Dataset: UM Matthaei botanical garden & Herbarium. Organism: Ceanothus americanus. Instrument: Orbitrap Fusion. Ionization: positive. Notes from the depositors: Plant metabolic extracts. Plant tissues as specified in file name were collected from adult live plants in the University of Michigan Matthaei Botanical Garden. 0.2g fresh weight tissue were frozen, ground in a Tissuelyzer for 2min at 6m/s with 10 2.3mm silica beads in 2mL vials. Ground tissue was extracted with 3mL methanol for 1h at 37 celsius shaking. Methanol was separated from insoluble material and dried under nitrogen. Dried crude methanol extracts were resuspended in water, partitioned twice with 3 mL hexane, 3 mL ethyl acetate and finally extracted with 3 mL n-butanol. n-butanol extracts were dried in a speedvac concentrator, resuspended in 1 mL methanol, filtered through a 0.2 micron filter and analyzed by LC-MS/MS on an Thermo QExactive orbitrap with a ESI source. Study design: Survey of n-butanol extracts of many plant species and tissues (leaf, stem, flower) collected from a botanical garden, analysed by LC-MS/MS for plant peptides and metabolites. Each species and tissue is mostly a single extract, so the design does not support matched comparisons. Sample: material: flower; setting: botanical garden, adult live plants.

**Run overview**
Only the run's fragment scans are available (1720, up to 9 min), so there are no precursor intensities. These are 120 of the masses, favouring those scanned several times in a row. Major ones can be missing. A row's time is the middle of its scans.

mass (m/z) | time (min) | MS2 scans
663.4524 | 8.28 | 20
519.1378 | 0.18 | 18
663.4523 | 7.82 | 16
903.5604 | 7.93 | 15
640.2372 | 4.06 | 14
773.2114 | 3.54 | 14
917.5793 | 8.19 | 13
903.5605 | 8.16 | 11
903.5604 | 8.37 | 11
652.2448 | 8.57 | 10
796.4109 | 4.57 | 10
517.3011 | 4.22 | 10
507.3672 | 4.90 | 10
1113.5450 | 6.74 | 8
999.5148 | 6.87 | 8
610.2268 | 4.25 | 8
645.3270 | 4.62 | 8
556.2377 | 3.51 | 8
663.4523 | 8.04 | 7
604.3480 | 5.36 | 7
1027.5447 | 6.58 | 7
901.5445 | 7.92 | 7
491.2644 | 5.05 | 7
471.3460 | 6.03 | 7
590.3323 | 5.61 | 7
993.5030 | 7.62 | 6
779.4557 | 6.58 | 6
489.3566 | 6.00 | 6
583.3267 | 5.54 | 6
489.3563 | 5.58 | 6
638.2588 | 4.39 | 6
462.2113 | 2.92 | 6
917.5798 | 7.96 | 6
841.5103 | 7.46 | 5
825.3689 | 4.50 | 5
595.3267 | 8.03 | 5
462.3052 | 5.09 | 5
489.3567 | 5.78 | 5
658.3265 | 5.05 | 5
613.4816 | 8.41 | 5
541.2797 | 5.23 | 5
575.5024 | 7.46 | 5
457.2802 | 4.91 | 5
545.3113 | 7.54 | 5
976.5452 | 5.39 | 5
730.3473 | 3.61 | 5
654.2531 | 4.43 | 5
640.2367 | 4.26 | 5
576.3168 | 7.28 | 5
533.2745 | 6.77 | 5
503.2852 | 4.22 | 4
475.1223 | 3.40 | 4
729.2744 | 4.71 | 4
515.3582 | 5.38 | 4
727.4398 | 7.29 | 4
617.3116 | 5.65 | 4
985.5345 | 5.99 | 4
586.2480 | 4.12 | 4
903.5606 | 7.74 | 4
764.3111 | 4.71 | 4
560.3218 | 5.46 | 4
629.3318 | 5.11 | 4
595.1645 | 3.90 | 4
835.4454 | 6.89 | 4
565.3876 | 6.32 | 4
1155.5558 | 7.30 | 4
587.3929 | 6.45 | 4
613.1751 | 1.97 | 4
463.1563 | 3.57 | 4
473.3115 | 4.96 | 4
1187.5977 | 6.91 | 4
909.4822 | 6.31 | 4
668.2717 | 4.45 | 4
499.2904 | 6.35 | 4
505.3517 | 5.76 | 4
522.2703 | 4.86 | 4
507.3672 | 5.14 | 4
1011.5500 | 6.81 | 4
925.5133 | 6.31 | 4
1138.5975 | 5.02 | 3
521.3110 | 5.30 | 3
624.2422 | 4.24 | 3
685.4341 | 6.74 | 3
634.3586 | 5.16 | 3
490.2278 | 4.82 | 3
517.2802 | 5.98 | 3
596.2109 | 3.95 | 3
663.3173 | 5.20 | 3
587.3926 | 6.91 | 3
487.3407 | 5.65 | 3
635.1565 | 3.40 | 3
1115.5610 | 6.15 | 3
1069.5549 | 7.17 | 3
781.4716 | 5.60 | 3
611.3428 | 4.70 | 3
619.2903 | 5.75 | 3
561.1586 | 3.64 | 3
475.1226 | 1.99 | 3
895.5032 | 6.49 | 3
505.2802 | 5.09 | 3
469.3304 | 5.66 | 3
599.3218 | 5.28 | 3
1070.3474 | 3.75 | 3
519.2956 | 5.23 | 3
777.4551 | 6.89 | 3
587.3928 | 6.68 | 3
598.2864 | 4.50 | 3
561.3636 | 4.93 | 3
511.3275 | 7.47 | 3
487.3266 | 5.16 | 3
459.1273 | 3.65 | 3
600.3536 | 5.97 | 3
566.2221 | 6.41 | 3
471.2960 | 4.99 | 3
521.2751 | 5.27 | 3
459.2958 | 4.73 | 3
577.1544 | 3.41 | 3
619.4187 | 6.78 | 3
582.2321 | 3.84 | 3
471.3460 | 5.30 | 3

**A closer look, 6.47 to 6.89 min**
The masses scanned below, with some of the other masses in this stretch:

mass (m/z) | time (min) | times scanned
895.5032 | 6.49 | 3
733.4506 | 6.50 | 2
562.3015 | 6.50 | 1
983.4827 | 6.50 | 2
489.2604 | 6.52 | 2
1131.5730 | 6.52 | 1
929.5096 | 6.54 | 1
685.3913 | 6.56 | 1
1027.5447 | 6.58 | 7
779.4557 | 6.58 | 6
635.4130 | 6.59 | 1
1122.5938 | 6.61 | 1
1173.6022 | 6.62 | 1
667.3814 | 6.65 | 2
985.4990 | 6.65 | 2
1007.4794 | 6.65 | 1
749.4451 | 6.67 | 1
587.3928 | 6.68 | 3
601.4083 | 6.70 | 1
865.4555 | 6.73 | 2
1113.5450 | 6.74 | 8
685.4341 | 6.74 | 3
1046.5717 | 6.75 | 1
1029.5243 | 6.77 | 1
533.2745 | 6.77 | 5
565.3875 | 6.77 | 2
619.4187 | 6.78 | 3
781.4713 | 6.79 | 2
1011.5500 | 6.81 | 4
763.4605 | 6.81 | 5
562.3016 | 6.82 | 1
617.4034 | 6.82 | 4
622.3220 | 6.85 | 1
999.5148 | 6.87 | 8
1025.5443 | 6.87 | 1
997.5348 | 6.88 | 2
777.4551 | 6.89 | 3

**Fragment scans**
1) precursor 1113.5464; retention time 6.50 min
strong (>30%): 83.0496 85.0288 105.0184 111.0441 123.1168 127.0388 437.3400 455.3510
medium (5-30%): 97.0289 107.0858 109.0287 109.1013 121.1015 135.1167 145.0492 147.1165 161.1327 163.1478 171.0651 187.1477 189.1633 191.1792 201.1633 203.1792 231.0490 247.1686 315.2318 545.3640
The ion is C53H86NaO23+. This ion alone may not settle the call. Estimated probability 0.96.
Fragment ions: 315.2318 C21H31O2+ | 247.1686 C16H23O2+ | 231.0490 C9H11O7+ | 203.1792 C15H23+ | 201.1633 C15H21+ | 191.1792 C14H23+ | 189.1633 C14H21+ | 187.1477 C14H19+ | 171.0651 C8H11O4+ | 163.1478 C12H19+ | 161.1327 C12H17+ | 147.1165 C11H15+ | 145.0492 C6H9O4+ | 135.1167 C10H15+ | 127.0388 C6H7O3+ | 123.1168 C9H15+ | 121.1015 C9H13+ | 111.0441 C6H7O2+ | 109.1013 C8H13+ | 109.0287 C6H5O2+ | 107.0858 C8H11+ | 105.0184 C3H5O4+ | 97.0289 C5H5O2+ | 85.0288 C4H5O2+ | 83.0496 C5H7O+

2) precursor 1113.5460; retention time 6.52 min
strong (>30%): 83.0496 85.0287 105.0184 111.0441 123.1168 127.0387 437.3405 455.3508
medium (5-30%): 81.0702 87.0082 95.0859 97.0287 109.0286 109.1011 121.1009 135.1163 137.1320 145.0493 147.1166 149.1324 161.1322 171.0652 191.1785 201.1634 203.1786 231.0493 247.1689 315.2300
The ion is C53H86NaO23+. This ion alone may not settle the call. Estimated probability 0.96.
Fragment ions: 315.2300 C19H32NaO2+ | 247.1689 C16H23O2+ | 231.0493 C9H11O7+ | 203.1786 C15H23+ | 201.1634 C15H21+ | 191.1785 C14H23+ | 171.0652 C8H11O4+ | 161.1322 C12H17+ | 149.1324 C11H17+ | 147.1166 C11H15+ | 145.0493 C6H9O4+ | 137.1320 C10H17+ | 135.1163 C10H15+ | 127.0387 C6H7O3+ | 123.1168 C9H15+ | 121.1009 C9H13+ | 111.0441 C6H7O2+ | 109.1011 C8H13+ | 109.0286 C6H5O2+ | 105.0184 C3H5O4+ | 97.0287 C5H5O2+ | 95.0859 C7H11+ | 87.0082 C3H3O3+ | 85.0287 C4H5O2+ | 83.0496 C5H7O+ | 81.0702 C6H9+

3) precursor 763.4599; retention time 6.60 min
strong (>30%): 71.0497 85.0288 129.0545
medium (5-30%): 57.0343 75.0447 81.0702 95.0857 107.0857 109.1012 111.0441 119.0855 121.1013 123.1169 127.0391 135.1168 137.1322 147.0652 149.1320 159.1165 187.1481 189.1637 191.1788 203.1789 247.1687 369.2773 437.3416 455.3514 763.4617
The ion is C42H67O12+. Estimated probability 0.97.
Fragment ions: 763.4617 C42H67O12+ precursor | 455.3514 C30H47O3+ | 437.3416 C30H45O2+ | 369.2773 C25H37O2+ | 247.1687 C16H23O2+ | 203.1789 C15H23+ | 191.1788 C14H23+ | 189.1637 C14H21+ | 187.1481 C14H19+ | 159.1165 C12H15+ | 149.1320 C11H17+ | 147.0652 C6H11O4+ | 137.1322 C10H17+ | 135.1168 C10H15+ | 129.0545 C6H9O3+ | 127.0391 C6H7O3+ | 123.1169 C9H15+ | 121.1013 C9H13+ | 119.0855 C9H11+ | 111.0441 C6H7O2+ | 109.1012 C8H13+ | 107.0857 C8H11+ | 95.0857 C7H11+ | 85.0288 C4H5O2+ | 81.0702 C6H9+ | 75.0447 C3H7O2+ | 71.0497 C4H7O+ | 57.0343 C3H5O+

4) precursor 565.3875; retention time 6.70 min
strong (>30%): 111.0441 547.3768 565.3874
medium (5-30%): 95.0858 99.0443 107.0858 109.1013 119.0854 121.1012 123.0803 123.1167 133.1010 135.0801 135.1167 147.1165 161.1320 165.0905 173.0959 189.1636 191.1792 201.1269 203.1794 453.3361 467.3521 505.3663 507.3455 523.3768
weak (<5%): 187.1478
The ion is C36H53O5+. Estimated probability 0.95.
Fragment ions: 565.3874 C36H53O5+ precursor | 547.3768 C36H51O4+ loss of H2O | 523.3768 C34H51O4+ loss of C2H2O | 507.3455 C33H47O4+ loss of C3H6O | 505.3663 C34H49O3+ loss of C2H4O2 | 467.3521 C31H47O3+ loss of C5H6O2 | 453.3361 C30H45O3+ | 203.1794 C15H23+ | 201.1269 C14H17O+ | 191.1792 C14H23+ | 189.1636 C14H21+ | 187.1478 C14H19+ | 173.0959 C12H13O+ | 165.0905 C10H13O2+ | 161.1320 C12H17+ | 147.1165 C11H15+ | 135.1167 C10H15+ | 135.0801 C9H11O+ | 133.1010 C10H13+ | 123.1167 C9H15+ | 123.0803 C8H11O+ | 121.1012 C9H13+ | 119.0854 C9H11+ | 111.0441 C6H7O2+ | 109.1013 C8H13+ | 107.0858 C8H11+ | 99.0443 C5H7O2+ | 95.0858 C7H11+

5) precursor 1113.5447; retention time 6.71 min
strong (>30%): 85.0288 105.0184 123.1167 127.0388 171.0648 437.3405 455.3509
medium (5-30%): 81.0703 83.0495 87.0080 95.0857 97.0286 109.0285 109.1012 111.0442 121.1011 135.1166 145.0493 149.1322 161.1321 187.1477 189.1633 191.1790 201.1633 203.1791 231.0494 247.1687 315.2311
Tentative composition C55H85O23+. Estimated probability 0.65.
Fragment ions: 455.3509 C30H47O3+ | 437.3405 C30H45O2+ | 315.2311 C21H31O2+ | 247.1687 C16H23O2+ | 231.0494 C9H11O7+ | 203.1791 C15H23+ | 201.1633 C15H21+ | 191.1790 C14H23+ | 189.1633 C14H21+ | 187.1477 C14H19+ | 171.0648 C8H11O4+ | 161.1321 C12H17+ | 149.1322 C11H17+ | 145.0493 C6H9O4+ | 135.1166 C10H15+ | 127.0388 C6H7O3+ | 123.1167 C9H15+ | 121.1011 C9H13+ | 111.0442 C6H7O2+ | 109.1012 C8H13+ | 109.0285 C6H5O2+ | 105.0184 C3H5O4+ | 97.0286 C5H5O2+ | 95.0857 C7H11+ | 87.0080 C3H3O3+ | 85.0288 C4H5O2+ | 83.0495 C5H7O+ | 81.0703 C6H9+

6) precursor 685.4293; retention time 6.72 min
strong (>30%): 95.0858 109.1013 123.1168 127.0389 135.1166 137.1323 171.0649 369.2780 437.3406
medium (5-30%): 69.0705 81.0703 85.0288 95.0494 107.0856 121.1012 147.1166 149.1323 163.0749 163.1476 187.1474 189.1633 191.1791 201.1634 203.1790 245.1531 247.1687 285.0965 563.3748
Tentative composition C40H61O9+. Estimated probability 0.78.
Fragment ions: 563.3748 C36H51O5+ | 437.3406 C30H45O2+ | 369.2780 C25H37O2+ | 285.0965 C13H17O7+ | 247.1687 C16H23O2+ | 245.1531 C16H21O2+ | 203.1790 C15H23+ | 201.1634 C15H21+ | 191.1791 C14H23+ | 189.1633 C14H21+ | 187.1474 C14H19+ | 171.0649 C8H11O4+ | 163.1476 C12H19+ | 163.0749 C10H11O2+ | 149.1323 C11H17+ | 147.1166 C11H15+ | 137.1323 C10H17+ | 135.1166 C10H15+ | 127.0389 C6H7O3+ | 123.1168 C9H15+ | 121.1012 C9H13+ | 109.1013 C8H13+ | 107.0856 C8H11+ | 95.0858 C7H11+ | 95.0494 C6H7O+ | 85.0288 C4H5O2+ | 81.0703 C6H9+ | 69.0705 C5H9+

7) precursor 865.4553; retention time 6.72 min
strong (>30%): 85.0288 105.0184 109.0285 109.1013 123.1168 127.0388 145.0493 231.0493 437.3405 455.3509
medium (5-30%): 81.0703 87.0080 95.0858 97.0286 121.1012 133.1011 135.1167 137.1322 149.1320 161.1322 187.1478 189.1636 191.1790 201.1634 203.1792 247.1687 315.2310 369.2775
Tentative composition C45H69O16+. Estimated probability 0.65.
Fragment ions: 455.3509 C30H47O3+ | 437.3405 C30H45O2+ | 369.2775 C25H37O2+ | 315.2310 C21H31O2+ | 247.1687 C16H23O2+ | 231.0493 C9H11O7+ | 203.1792 C15H23+ | 201.1634 C15H21+ | 191.1790 C14H23+ | 189.1636 C14H21+ | 187.1478 C14H19+ | 161.1322 C12H17+ | 149.1320 C11H17+ | 145.0493 C6H9O4+ | 137.1322 C10H17+ | 135.1167 C10H15+ | 133.1011 C10H13+ | 127.0388 C6H7O3+ | 123.1168 C9H15+ | 121.1012 C9H13+ | 109.1013 C8H13+ | 109.0285 C6H5O2+ | 105.0184 C3H5O4+ | 97.0286 C5H5O2+ | 95.0858 C7H11+ | 87.0080 C3H3O3+ | 85.0288 C4H5O2+ | 81.0703 C6H9+

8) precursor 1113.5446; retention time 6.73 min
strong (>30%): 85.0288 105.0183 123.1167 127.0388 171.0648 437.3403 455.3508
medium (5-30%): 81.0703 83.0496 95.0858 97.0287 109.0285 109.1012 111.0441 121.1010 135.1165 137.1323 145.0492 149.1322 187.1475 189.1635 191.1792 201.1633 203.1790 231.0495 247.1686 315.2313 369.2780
Tentative composition C55H85O23+. Estimated probability 0.65.
Fragment ions: 455.3508 C30H47O3+ | 437.3403 C30H45O2+ | 369.2780 C25H37O2+ | 315.2313 C21H31O2+ | 247.1686 C16H23O2+ | 231.0495 C9H11O7+ | 203.1790 C15H23+ | 201.1633 C15H21+ | 191.1792 C14H23+ | 189.1635 C14H21+ | 187.1475 C14H19+ | 171.0648 C8H11O4+ | 149.1322 C11H17+ | 145.0492 C6H9O4+ | 137.1323 C10H17+ | 135.1165 C10H15+ | 127.0388 C6H7O3+ | 123.1167 C9H15+ | 121.1010 C9H13+ | 111.0441 C6H7O2+ | 109.1012 C8H13+ | 109.0285 C6H5O2+ | 105.0183 C3H5O4+ | 97.0287 C5H5O2+ | 95.0858 C7H11+ | 85.0288 C4H5O2+ | 83.0496 C5H7O+ | 81.0703 C6H9+

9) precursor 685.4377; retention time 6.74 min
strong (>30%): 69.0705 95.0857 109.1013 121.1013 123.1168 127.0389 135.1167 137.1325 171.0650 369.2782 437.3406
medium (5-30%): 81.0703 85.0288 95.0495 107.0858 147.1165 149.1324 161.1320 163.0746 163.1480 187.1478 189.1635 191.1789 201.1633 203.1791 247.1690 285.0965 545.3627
Tentative formulas, best first: C33H65O14+ 0.69. Top candidate: [M+H]+ of C33H64O14. If C33H65O14+: fragment formulas: 369.2782 C25H37O2+, 285.0965 C13H17O7+, 247.1690 C16H23O2+, 203.1791 C15H23+, 201.1633 C15H21+, 191.1789 C14H23+, 189.1635 C14H21+, 187.1478 C14H19+, 171.0650 C8H11O4+, 163.1480 C12H19+, 163.0746 C10H11O2+, 161.1320 C12H17+, 149.1324 C11H17+, 147.1165 C11H15+, 137.1325 C10H17+, 135.1167 C10H15+, 127.0389 C6H7O3+, 123.1168 C9H15+, 121.1013 C9H13+, 109.1013 C8H13+, 107.0858 C8H11+, 95.0857 C7H11+, 95.0495 C6H7O+, 85.0288 C4H5O2+, 81.0703 C6H9+, 69.0705 C5H9+.

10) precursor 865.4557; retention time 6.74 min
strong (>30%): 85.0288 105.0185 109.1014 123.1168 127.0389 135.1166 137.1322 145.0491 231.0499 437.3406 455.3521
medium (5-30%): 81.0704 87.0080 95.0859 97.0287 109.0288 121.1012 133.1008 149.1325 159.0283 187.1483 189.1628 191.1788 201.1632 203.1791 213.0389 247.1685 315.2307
Tentative composition C45H69O16+. Estimated probability 0.65.
Fragment ions: 455.3521 C30H47O3+ | 437.3406 C30H45O2+ | 315.2307 C21H31O2+ | 247.1685 C16H23O2+ | 231.0499 C9H11O7+ | 213.0389 C9H9O6+ | 203.1791 C15H23+ | 201.1632 C15H21+ | 191.1788 C14H23+ | 189.1628 C14H21+ | 187.1483 C14H19+ | 159.0283 C6H7O5+ | 149.1325 C11H17+ | 145.0491 C6H9O4+ | 137.1322 C10H17+ | 135.1166 C10H15+ | 133.1008 C10H13+ | 127.0389 C6H7O3+ | 123.1168 C9H15+ | 121.1012 C9H13+ | 109.1014 C8H13+ | 109.0288 C6H5O2+ | 105.0185 C3H5O4+ | 97.0287 C5H5O2+ | 95.0859 C7H11+ | 87.0080 C3H3O3+ | 85.0288 C4H5O2+ | 81.0704 C6H9+

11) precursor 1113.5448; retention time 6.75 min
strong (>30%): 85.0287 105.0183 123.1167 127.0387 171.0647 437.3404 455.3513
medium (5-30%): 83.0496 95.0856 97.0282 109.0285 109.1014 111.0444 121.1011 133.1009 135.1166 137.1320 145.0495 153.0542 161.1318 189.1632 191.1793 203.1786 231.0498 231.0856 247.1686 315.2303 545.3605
Tentative composition C55H85O23+. Estimated probability 0.65.
Fragment ions: 455.3513 C30H47O3+ | 437.3404 C30H45O2+ | 315.2303 C21H31O2+ | 247.1686 C16H23O2+ | 231.0856 C10H15O6+ | 231.0498 C9H11O7+ | 203.1786 C15H23+ | 191.1793 C14H23+ | 189.1632 C14H21+ | 171.0647 C8H11O4+ | 161.1318 C12H17+ | 153.0542 C8H9O3+ | 145.0495 C6H9O4+ | 137.1320 C10H17+ | 135.1166 C10H15+ | 133.1009 C10H13+ | 127.0387 C6H7O3+ | 123.1167 C9H15+ | 121.1011 C9H13+ | 111.0444 C6H7O2+ | 109.1014 C8H13+ | 109.0285 C6H5O2+ | 105.0183 C3H5O4+ | 97.0282 C5H5O2+ | 95.0856 C7H11+ | 85.0287 C4H5O2+ | 83.0496 C5H7O+

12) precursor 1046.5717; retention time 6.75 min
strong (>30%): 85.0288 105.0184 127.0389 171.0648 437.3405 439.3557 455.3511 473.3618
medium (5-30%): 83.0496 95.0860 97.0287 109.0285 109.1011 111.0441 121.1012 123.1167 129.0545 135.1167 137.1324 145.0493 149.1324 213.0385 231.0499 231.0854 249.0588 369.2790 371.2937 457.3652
Small ions: 149.1324 C11H17+, 137.1324 C10H17+, 135.1167 C10H15+, 127.0389 C6H7O3+, 123.1167 C9H15+, 121.1012 C9H13+, 111.0441 C6H7O2+, 109.1011 C8H13+, 109.0285 C6H5O2+, 105.0184 C3H5O4+, 97.0287 C5H5O2+, 95.0860 C7H11+, 85.0288 C4H5O2+, 83.0496 C5H7O+.

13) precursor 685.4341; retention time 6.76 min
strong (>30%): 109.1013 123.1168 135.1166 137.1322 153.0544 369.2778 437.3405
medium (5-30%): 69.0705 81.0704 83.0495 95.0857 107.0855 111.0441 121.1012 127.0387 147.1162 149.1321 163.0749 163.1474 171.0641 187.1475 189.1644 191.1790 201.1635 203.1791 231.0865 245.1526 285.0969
Tentative composition C40H61O9+. Estimated probability 0.78.
Fragment ions: 437.3405 C30H45O2+ | 369.2778 C25H37O2+ | 285.0969 C13H17O7+ | 245.1526 C16H21O2+ | 231.0865 C10H15O6+ | 203.1791 C15H23+ | 201.1635 C15H21+ | 191.1790 C14H23+ | 189.1644 C14H21+ | 187.1475 C14H19+ | 171.0641 C8H11O4+ | 163.1474 C12H19+ | 163.0749 C10H11O2+ | 153.0544 C8H9O3+ | 149.1321 C11H17+ | 147.1162 C11H15+ | 137.1322 C10H17+ | 135.1166 C10H15+ | 127.0387 C6H7O3+ | 123.1168 C9H15+ | 121.1012 C9H13+ | 111.0441 C6H7O2+ | 109.1013 C8H13+ | 107.0855 C8H11+ | 95.0857 C7H11+ | 83.0495 C5H7O+ | 81.0704 C6H9+ | 69.0705 C5H9+

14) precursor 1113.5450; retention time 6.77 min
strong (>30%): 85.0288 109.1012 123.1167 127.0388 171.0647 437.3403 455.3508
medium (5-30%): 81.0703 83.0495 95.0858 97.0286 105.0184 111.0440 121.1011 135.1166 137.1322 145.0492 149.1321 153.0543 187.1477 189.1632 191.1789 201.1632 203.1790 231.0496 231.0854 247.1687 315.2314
Tentative composition C55H85O23+. Estimated probability 0.65.
Fragment ions: 455.3508 C30H47O3+ | 437.3403 C30H45O2+ | 315.2314 C21H31O2+ | 247.1687 C16H23O2+ | 231.0854 C10H15O6+ | 231.0496 C9H11O7+ | 203.1790 C15H23+ | 201.1632 C15H21+ | 191.1789 C14H23+ | 189.1632 C14H21+ | 187.1477 C14H19+ | 171.0647 C8H11O4+ | 153.0543 C8H9O3+ | 149.1321 C11H17+ | 145.0492 C6H9O4+ | 137.1322 C10H17+ | 135.1166 C10H15+ | 127.0388 C6H7O3+ | 123.1167 C9H15+ | 121.1011 C9H13+ | 111.0440 C6H7O2+ | 109.1012 C8H13+ | 105.0184 C3H5O4+ | 97.0286 C5H5O2+ | 95.0858 C7H11+ | 85.0288 C4H5O2+ | 83.0495 C5H7O+ | 81.0703 C6H9+

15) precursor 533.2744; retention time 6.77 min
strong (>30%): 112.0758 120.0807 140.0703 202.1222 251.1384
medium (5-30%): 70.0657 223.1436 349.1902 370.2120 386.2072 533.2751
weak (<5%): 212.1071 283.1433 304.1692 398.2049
Ion C30H37N4O5+, likely [M+H]+ of C30H36N4O5; structure open. Estimated probability 0.96.
Fragment ions: 533.2751 C30H37N4O5+ precursor | 386.2072 C21H28N3O4+ | 370.2120 C21H28N3O3+ | 349.1902 C22H25N2O2+ | 304.1692 C21H22NO+ | 283.1433 C17H19N2O2+ | 251.1384 C13H19N2O3+ | 223.1436 C12H19N2O2+ | 202.1222 C13H16NO+ | 140.0703 C7H10NO2+ | 120.0807 C8H10N+ | 112.0758 C6H10NO+ | 70.0657 C4H8N+
Candidates for C30H36N4O5 [M+H]+, with the chance of each: CC(=O)N1CCCC1C(=O)NC1C(=O)NC(Cc2ccccc2)C(=O)NC=Cc2ccc(cc2)OC1C(C)C (in silico) (0.22) | something else (0.78)

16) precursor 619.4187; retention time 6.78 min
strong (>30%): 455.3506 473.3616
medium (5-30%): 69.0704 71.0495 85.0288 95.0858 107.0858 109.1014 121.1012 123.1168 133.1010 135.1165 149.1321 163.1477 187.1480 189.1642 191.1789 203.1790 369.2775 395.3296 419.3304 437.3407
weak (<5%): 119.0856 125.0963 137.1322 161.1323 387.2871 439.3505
Ion C36H59O8+, likely [M+H]+ of C36H58O8; structure open. Estimated probability 0.94.
Fragment ions: 473.3616 C30H49O4+ | 455.3506 C30H47O3+ | 437.3407 C30H45O2+ | 395.3296 C28H43O+ | 387.2871 C25H39O3+ | 369.2775 C25H37O2+ | 203.1790 C15H23+ | 191.1789 C14H23+ | 189.1642 C14H21+ | 187.1480 C14H19+ | 163.1477 C12H19+ | 161.1323 C12H17+ | 149.1321 C11H17+ | 137.1322 C10H17+ | 135.1165 C10H15+ | 133.1010 C10H13+ | 125.0963 C8H13O+ | 123.1168 C9H15+ | 121.1012 C9H13+ | 119.0856 C9H11+ | 109.1014 C8H13+ | 107.0858 C8H11+ | 95.0858 C7H11+ | 85.0288 C4H5O2+ | 71.0495 C4H7O+ | 69.0704 C5H9+

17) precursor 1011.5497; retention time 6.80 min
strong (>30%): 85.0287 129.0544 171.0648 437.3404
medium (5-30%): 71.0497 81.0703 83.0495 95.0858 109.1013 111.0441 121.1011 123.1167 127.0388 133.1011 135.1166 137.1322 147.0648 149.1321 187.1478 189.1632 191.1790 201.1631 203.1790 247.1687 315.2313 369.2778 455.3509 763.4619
Tentative composition C52H83O19+. Estimated probability 0.84.
Fragment ions: 763.4619 C42H67O12+ | 455.3509 C30H47O3+ | 437.3404 C30H45O2+ | 369.2778 C25H37O2+ | 315.2313 C21H31O2+ | 247.1687 C16H23O2+ | 203.1790 C15H23+ | 201.1631 C15H21+ | 191.1790 C14H23+ | 189.1632 C14H21+ | 187.1478 C14H19+ | 171.0648 C8H11O4+ | 149.1321 C11H17+ | 147.0648 C6H11O4+ | 137.1322 C10H17+ | 135.1166 C10H15+ | 133.1011 C10H13+ | 129.0544 C6H9O3+ | 127.0388 C6H7O3+ | 123.1167 C9H15+ | 121.1011 C9H13+ | 111.0441 C6H7O2+ | 109.1013 C8H13+ | 95.0858 C7H11+ | 85.0287 C4H5O2+ | 83.0495 C5H7O+ | 81.0703 C6H9+ | 71.0497 C4H7O+

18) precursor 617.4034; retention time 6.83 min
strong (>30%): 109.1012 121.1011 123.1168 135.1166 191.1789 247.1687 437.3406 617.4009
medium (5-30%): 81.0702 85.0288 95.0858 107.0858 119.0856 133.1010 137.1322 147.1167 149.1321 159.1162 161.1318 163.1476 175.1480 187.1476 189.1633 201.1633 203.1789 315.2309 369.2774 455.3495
Ion C36H57O8+, likely [M+H]+ of C36H56O8; structure open. Estimated probability 0.82.
Fragment ions: 617.4009 C36H57O8+ precursor | 455.3495 C30H47O3+ | 437.3406 C30H45O2+ | 369.2774 C25H37O2+ | 315.2309 C21H31O2+ | 247.1687 C16H23O2+ | 203.1789 C15H23+ | 201.1633 C15H21+ | 191.1789 C14H23+ | 189.1633 C14H21+ | 187.1476 C14H19+ | 175.1480 C13H19+ | 163.1476 C12H19+ | 161.1318 C12H17+ | 159.1162 C12H15+ | 149.1321 C11H17+ | 147.1167 C11H15+ | 137.1322 C10H17+ | 135.1166 C10H15+ | 133.1010 C10H13+ | 123.1168 C9H15+ | 121.1011 C9H13+ | 119.0856 C9H11+ | 109.1012 C8H13+ | 107.0858 C8H11+ | 95.0858 C7H11+ | 85.0288 C4H5O2+ | 81.0702 C6H9+
Candidates for C36H56O8 [M+H]+, with the chance of each: CC(C)=CC1C=C(C2CCC3(C)C2CCC2C4(C)CCC(OC5OC(CO)C(O)C(O)C5O)C(C)(C)C4CCC23C)C(=O)O1 (0.10) | something else (0.90)

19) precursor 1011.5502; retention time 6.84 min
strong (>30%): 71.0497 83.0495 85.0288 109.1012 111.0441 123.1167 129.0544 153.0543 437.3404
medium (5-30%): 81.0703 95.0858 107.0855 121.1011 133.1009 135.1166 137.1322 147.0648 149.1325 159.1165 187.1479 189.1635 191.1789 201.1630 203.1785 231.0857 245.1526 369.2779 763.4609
Tentative composition C52H83O19+. Estimated probability 0.84.
Fragment ions: 763.4609 C42H67O12+ | 437.3404 C30H45O2+ | 369.2779 C25H37O2+ | 245.1526 C16H21O2+ | 231.0857 C10H15O6+ | 203.1785 C15H23+ | 201.1630 C15H21+ | 191.1789 C14H23+ | 189.1635 C14H21+ | 187.1479 C14H19+ | 159.1165 C12H15+ | 153.0543 C8H9O3+ | 149.1325 C11H17+ | 147.0648 C6H11O4+ | 137.1322 C10H17+ | 135.1166 C10H15+ | 133.1009 C10H13+ | 129.0544 C6H9O3+ | 123.1167 C9H15+ | 121.1011 C9H13+ | 111.0441 C6H7O2+ | 109.1012 C8H13+ | 107.0855 C8H11+ | 95.0858 C7H11+ | 85.0288 C4H5O2+ | 83.0495 C5H7O+ | 81.0703 C6H9+ | 71.0497 C4H7O+

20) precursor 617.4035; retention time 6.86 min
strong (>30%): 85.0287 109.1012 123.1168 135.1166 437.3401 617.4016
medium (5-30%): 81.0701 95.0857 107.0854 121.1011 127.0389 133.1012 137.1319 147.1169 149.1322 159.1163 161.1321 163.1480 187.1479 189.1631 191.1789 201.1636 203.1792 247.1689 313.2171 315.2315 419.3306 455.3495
Ion C36H57O8+, likely [M+H]+ of C36H56O8; structure open. Estimated probability 0.82.
Fragment ions: 617.4016 C36H57O8+ precursor | 455.3495 C30H47O3+ | 437.3401 C30H45O2+ | 419.3306 C30H43O+ | 315.2315 C21H31O2+ | 313.2171 C21H29O2+ | 247.1689 C16H23O2+ | 203.1792 C15H23+ | 201.1636 C15H21+ | 191.1789 C14H23+ | 189.1631 C14H21+ | 187.1479 C14H19+ | 163.1480 C12H19+ | 161.1321 C12H17+ | 159.1163 C12H15+ | 149.1322 C11H17+ | 147.1169 C11H15+ | 137.1319 C10H17+ | 135.1166 C10H15+ | 133.1012 C10H13+ | 127.0389 C6H7O3+ | 123.1168 C9H15+ | 121.1011 C9H13+ | 109.1012 C8H13+ | 107.0854 C8H11+ | 95.0857 C7H11+ | 85.0287 C4H5O2+ | 81.0701 C6H9+
Candidates for C36H56O8 [M+H]+, with the chance of each: CC(C)=CC1C=C(C2CCC3(C)C2CCC2C4(C)CCC(OC5OC(CO)C(O)C(O)C5O)C(C)(C)C4CCC23C)C(=O)O1 (0.10) | something else (0.90)

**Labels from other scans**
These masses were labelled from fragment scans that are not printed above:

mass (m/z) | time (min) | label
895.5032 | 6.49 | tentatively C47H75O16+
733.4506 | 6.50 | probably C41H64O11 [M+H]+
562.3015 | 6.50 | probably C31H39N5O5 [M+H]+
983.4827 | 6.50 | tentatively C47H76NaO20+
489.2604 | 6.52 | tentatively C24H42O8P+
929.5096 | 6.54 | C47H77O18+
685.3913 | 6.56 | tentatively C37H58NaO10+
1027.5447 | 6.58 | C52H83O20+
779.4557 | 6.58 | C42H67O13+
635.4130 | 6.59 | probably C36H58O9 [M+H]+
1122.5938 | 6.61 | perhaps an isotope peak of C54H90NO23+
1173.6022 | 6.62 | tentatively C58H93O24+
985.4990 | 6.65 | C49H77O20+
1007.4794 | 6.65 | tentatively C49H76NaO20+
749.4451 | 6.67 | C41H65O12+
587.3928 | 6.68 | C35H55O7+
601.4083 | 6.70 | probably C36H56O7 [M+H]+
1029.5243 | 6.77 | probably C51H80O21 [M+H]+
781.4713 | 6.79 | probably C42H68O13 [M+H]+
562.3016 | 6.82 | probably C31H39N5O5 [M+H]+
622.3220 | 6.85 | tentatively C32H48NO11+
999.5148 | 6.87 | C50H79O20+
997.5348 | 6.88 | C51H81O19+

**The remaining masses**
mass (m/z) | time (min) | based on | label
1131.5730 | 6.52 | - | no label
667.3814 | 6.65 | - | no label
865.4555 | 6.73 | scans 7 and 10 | tentatively C45H69O16+
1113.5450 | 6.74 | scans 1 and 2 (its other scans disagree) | probably C53H86NaO23+
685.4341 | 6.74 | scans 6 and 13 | tentatively C40H61O9+
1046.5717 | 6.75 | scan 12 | no label
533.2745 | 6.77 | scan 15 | probably C30H36N4O5 [M+H]+
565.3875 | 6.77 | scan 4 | C36H53O5+
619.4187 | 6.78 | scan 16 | probably C36H58O8 [M+H]+
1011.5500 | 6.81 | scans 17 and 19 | tentatively C52H83O19+
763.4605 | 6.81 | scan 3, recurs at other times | C42H67O12+ (perhaps background, or a peak's tail)
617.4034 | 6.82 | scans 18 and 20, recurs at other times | probably C36H56O8 [M+H]+ (perhaps background, or a peak's tail)
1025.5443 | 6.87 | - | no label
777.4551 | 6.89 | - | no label